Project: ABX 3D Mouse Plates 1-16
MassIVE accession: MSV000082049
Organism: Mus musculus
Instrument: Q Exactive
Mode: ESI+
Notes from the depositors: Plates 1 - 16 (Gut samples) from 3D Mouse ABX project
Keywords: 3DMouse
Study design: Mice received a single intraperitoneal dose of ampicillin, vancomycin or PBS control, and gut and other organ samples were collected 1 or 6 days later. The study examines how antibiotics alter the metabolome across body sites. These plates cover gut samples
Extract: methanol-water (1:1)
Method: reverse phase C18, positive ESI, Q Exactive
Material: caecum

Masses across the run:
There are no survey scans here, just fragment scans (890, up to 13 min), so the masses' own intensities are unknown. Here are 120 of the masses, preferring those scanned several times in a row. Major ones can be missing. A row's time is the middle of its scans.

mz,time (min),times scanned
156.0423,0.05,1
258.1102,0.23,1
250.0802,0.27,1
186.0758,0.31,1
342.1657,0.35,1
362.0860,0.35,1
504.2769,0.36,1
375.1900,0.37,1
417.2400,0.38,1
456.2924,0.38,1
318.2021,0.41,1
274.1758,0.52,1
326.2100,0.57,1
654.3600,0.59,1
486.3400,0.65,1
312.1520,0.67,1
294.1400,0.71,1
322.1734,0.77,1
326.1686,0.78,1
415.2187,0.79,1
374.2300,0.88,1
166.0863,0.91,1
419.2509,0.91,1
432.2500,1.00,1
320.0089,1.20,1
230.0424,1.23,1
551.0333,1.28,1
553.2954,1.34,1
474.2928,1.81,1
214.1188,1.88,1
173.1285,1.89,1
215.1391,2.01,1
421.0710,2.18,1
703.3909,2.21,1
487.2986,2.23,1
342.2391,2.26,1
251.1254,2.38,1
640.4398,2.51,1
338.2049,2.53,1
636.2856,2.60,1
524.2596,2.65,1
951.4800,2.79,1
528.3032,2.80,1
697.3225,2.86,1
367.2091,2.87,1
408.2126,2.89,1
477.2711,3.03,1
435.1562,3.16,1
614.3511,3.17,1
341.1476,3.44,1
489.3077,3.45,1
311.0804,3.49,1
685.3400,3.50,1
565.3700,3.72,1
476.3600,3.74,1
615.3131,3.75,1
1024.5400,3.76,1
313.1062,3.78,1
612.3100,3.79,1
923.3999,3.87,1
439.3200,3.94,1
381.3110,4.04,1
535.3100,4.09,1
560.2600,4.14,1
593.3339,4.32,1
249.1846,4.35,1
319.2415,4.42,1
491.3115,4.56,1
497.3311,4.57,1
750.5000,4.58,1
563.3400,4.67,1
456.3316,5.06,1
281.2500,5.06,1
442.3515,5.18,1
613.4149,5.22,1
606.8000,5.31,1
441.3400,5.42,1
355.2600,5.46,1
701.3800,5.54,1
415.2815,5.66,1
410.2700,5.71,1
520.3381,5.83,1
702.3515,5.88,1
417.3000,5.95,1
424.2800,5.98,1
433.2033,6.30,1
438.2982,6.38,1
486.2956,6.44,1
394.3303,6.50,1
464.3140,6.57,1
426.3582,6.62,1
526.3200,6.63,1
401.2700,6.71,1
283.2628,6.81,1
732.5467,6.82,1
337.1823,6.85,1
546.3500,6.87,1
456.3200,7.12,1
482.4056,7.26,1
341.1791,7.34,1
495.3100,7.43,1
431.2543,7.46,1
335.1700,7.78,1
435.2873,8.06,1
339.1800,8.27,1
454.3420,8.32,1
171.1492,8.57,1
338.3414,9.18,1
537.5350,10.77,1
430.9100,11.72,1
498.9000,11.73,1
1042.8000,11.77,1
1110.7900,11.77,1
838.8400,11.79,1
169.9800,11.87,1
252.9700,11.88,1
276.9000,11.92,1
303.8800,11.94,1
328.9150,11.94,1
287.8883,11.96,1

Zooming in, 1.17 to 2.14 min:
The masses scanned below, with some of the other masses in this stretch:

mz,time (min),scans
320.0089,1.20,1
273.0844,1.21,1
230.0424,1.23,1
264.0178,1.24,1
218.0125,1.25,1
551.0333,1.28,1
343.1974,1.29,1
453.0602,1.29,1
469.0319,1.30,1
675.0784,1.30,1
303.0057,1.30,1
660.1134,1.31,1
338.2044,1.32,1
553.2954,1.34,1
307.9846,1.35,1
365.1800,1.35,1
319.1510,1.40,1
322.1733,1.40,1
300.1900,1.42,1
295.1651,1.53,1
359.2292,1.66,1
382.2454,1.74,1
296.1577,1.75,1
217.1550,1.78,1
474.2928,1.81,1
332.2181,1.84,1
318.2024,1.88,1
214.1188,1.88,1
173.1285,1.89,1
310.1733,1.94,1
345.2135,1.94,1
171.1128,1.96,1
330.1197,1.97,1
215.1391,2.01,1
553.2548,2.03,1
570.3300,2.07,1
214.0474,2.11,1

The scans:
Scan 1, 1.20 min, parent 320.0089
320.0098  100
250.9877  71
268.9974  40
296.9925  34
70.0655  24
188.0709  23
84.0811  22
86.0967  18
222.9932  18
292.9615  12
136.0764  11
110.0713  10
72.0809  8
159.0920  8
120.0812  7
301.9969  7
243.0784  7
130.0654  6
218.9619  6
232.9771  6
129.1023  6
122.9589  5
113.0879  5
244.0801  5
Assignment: By mass alone: 136.0764 C8H10NO+, 110.0713 C5H8N3+, 86.0967 C5H12N+, 84.0811 C5H10N+, 72.0809 C4H10N+, 70.0655 C4H8N+.

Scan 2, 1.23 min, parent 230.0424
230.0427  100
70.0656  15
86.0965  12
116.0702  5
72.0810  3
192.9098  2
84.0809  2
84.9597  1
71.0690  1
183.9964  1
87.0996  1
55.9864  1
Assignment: Tentative composition C10H9NNaO4+. Another ion of the same compound would help confirm this.

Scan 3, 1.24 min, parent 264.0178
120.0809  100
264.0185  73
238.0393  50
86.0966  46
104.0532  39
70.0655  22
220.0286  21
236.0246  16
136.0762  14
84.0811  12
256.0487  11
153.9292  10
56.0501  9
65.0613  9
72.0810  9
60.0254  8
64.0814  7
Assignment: Mass differences fit CO2 to 220.0286. By mass alone: 70.0655 C4H8N+, 56.0501 C3H6N+.

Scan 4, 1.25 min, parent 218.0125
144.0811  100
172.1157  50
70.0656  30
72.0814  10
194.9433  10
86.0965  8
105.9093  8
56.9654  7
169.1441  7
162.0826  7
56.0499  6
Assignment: By mass alone: 56.0499 C3H6N+.

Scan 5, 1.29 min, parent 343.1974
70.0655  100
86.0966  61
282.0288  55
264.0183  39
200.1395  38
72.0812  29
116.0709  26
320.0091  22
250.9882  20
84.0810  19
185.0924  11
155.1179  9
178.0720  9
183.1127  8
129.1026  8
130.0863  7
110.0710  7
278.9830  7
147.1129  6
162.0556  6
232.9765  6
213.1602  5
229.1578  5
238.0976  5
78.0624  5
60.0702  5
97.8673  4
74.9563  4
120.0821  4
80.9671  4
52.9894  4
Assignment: Tentative composition C15H27N4O5+. May be an in-source fragment. (p = 0.68).
Peaks: m/z 70.0655 C4H8N+; m/z 72.0812 C4H10N+; m/z 84.0810 C5H10N+; m/z 86.0966 C5H12N+; m/z 110.0710 C5H8N3+; m/z 116.0709 C5H10NO2+; m/z 129.1026 C6H13N2O+; m/z 130.0863 C6H12NO2+; m/z 147.1129 C6H15N2O2+; m/z 155.1179 C8H15N2O+; m/z 162.0556 C9H8NO2+; m/z 178.0720 C6H12NO5+; m/z 183.1127 C9H15N2O2+; m/z 185.0924 C8H13N2O3+; m/z 200.1395 C9H18N3O2+; m/z 213.1602 C11H21N2O2+

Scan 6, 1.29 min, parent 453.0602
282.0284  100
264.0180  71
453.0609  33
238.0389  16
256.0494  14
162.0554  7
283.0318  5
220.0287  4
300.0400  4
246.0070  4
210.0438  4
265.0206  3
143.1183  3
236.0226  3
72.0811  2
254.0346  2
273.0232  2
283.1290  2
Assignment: Tentative formulas, best first: C18H17N2O10S+ 0.85. If right, neutral C18H16N2O10S, [M+H]+. Assuming C18H17N2O10S+: assigned product ions: 282.0284 C8H12NO8S+, 264.0180 C8H10NO7S+, 246.0070 C8H8NO6S+, 220.0287 C7H10NO5S+, 162.0554 C9H8NO2+.

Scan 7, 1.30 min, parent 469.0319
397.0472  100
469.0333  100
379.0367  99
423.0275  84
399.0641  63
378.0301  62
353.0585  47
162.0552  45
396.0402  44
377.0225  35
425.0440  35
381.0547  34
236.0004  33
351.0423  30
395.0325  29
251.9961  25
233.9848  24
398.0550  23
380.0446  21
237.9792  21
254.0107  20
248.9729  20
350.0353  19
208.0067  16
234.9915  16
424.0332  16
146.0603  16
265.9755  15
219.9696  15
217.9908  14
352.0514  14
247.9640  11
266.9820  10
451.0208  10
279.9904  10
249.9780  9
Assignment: Tentative formulas, best first: C19H12F3N2O7S+ 0.17. Mass differences fit CO2 to 425.0440, CH2O2 to 423.0275, C2H2O3 to 395.0325.

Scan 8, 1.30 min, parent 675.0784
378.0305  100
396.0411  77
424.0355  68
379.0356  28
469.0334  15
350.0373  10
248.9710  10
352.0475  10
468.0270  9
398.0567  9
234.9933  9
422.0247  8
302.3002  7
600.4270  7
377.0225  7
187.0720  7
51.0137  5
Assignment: Tentative formulas, best first: C24H23N2O21+ 0.08.

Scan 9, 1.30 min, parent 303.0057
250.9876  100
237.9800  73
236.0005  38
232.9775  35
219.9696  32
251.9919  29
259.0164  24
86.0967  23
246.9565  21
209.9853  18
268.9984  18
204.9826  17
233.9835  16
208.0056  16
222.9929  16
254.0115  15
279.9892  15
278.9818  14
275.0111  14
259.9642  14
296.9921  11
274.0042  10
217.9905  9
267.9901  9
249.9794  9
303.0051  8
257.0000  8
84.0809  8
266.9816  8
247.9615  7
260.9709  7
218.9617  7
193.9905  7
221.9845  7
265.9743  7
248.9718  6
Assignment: Likely iron adduct ion: FeC12H11N2O4+. (p = 0.75)

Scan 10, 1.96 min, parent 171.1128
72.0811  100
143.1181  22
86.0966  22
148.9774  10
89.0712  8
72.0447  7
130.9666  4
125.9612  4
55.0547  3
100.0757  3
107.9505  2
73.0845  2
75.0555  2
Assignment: Ion C8H15N2O2+, likely [M+H]+ of C8H14N2O2; structure open. (p = 0.87).
Chance of each structure for C8H14N2O2 [M+H]+: 2-methyl-5-propan-2-yl-2,5-dihydropyrazine-3,6-diol, CC1N=C(O)C(C(C)C)N=C1O (0.35); other (0.65)
Peaks: m/z 72.0447 C3H6NO+ (loss of C5H9NO); m/z 72.0811 C4H10N+ (loss of C4H5NO2); m/z 86.0966 C5H12N+ (loss of C3H3NO2); m/z 89.0712 C3H9N2O+ (loss of C5H6O); m/z 143.1181 C7H15N2O+ (loss of CO)

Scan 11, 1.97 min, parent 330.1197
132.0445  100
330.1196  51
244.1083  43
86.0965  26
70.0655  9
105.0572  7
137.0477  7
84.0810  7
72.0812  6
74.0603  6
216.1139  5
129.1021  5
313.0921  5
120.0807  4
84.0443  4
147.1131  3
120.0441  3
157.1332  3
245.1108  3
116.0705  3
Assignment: By mass alone: 86.0965 C5H12N+, 84.0810 C5H10N+, 74.0603 C3H8NO+, 72.0812 C4H10N+, 70.0655 C4H8N+.

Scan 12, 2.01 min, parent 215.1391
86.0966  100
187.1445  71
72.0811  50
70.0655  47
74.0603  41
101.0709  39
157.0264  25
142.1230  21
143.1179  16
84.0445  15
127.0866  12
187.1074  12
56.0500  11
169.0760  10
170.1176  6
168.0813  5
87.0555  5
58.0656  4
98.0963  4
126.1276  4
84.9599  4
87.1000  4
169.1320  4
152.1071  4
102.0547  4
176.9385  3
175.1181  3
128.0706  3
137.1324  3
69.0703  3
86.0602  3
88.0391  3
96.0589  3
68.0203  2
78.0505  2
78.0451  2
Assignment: Ion C10H19N2O3+, likely [M+H]+ of C10H18N2O3; structure open. (p = 0.85).
Chance of each structure for C10H18N2O3 [M+H]+: CC(C)CC1NC(=O)C(C(C)O)NC1=O (0.12); 3-butan-2-yl-6-(1-hydroxyethyl)piperazine-2,5-dione, CCC(C)C1NC(=O)C(C(C)O)NC1=O (in silico) (0.05); other (0.83)
Peaks: m/z 56.0500 C3H6N+; m/z 58.0656 C3H8N+; m/z 70.0655 C4H8N+; m/z 72.0811 C4H10N+; m/z 74.0603 C3H8NO+; m/z 84.0445 C4H6NO+; m/z 86.0966 C5H12N+; m/z 87.0555 C3H7N2O+; m/z 98.0963 C6H12N+; m/z 101.0709 C4H9N2O+; m/z 126.1276 C8H16N+ (loss of C2H3NO3); m/z 127.0866 C6H11N2O+ (loss of C4H8O2); m/z 142.1230 C8H16NO+ (loss of C2H3NO2); m/z 143.1179 C7H15N2O+ (loss of C3H4O2); m/z 170.1176 C9H16NO2+ (loss of CH3NO); m/z 187.1074 C8H15N2O3+ (loss of C2H4); m/z 187.1445 C9H19N2O2+ (loss of CO)

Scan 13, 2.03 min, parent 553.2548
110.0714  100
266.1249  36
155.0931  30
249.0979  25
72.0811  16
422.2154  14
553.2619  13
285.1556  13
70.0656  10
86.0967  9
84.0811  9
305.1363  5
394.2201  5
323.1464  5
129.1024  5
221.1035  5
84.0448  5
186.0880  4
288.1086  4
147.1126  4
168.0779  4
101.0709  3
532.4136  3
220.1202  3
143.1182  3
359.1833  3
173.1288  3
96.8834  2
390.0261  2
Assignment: Tentative composition C23H37N8O6S+. (p = 0.83).
Peaks: m/z 70.0656 C4H8N+; m/z 72.0811 C4H10N+; m/z 84.0448 C4H6NO+; m/z 84.0811 C5H10N+; m/z 86.0967 C5H12N+; m/z 110.0714 C5H8N3+; m/z 129.1024 C6H13N2O+; m/z 155.0931 C6H11N4O+; m/z 186.0880 C7H12N3O3+; m/z 221.1035 C10H13N4O2+; m/z 249.0979 C11H13N4O3+; m/z 266.1249 C11H16N5O3+; m/z 285.1556 C12H21N4O4+; m/z 394.2201 C17H28N7O4+; m/z 422.2154 C18H28N7O5+; m/z 553.2619 C23H37N8O6S+ (precursor)

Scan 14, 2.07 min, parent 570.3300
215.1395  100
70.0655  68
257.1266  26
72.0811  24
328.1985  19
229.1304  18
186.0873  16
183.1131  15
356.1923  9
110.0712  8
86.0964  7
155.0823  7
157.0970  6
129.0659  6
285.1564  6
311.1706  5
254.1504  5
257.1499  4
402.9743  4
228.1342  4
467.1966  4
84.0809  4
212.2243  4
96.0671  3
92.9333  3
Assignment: By mass alone: 129.0659 C5H9N2O2+, 110.0712 C5H8N3+, 86.0964 C5H12N+, 72.0811 C4H10N+, 70.0655 C4H8N+.

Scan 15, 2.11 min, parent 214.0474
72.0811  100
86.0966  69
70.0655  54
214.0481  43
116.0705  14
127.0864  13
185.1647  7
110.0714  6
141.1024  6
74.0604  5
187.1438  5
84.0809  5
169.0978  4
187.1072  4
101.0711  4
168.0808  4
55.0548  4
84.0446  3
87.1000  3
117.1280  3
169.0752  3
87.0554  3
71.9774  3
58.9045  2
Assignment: Composition C10H9NNaO3+; not identified further. Another ion of the same compound would help confirm this. Much of the strong signal is not assigned to this ion.

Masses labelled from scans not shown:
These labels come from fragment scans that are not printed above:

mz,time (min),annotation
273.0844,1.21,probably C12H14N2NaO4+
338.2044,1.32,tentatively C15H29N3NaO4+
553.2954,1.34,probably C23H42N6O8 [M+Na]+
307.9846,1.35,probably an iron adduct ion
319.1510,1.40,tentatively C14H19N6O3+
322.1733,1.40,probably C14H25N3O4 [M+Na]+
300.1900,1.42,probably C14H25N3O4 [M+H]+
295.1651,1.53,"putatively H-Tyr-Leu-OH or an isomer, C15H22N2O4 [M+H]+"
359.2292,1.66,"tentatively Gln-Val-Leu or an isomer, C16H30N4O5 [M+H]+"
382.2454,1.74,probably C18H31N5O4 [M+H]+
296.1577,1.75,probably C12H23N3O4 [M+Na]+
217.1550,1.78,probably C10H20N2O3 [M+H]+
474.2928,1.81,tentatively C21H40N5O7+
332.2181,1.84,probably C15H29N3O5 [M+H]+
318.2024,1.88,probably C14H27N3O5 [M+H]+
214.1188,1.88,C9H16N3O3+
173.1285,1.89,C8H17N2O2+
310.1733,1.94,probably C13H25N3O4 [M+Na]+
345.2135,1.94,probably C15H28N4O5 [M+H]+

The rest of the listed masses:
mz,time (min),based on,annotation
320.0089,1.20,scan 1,unknown
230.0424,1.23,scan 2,tentatively C10H9NNaO4+
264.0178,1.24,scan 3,unknown
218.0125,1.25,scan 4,unknown
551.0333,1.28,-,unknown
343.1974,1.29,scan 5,tentatively C15H27N4O5+
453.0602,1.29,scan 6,unknown
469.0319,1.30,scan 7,unknown
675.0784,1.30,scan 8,unknown
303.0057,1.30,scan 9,probably an iron adduct ion
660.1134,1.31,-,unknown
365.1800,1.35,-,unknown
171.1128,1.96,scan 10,probably C8H14N2O2 [M+H]+
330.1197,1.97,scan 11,unknown
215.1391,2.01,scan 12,probably C10H18N2O3 [M+H]+
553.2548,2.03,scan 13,tentatively C23H37N8O6S+
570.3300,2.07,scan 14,unknown
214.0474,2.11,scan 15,probably C10H9NNaO3+ (the spectrum may be mixed)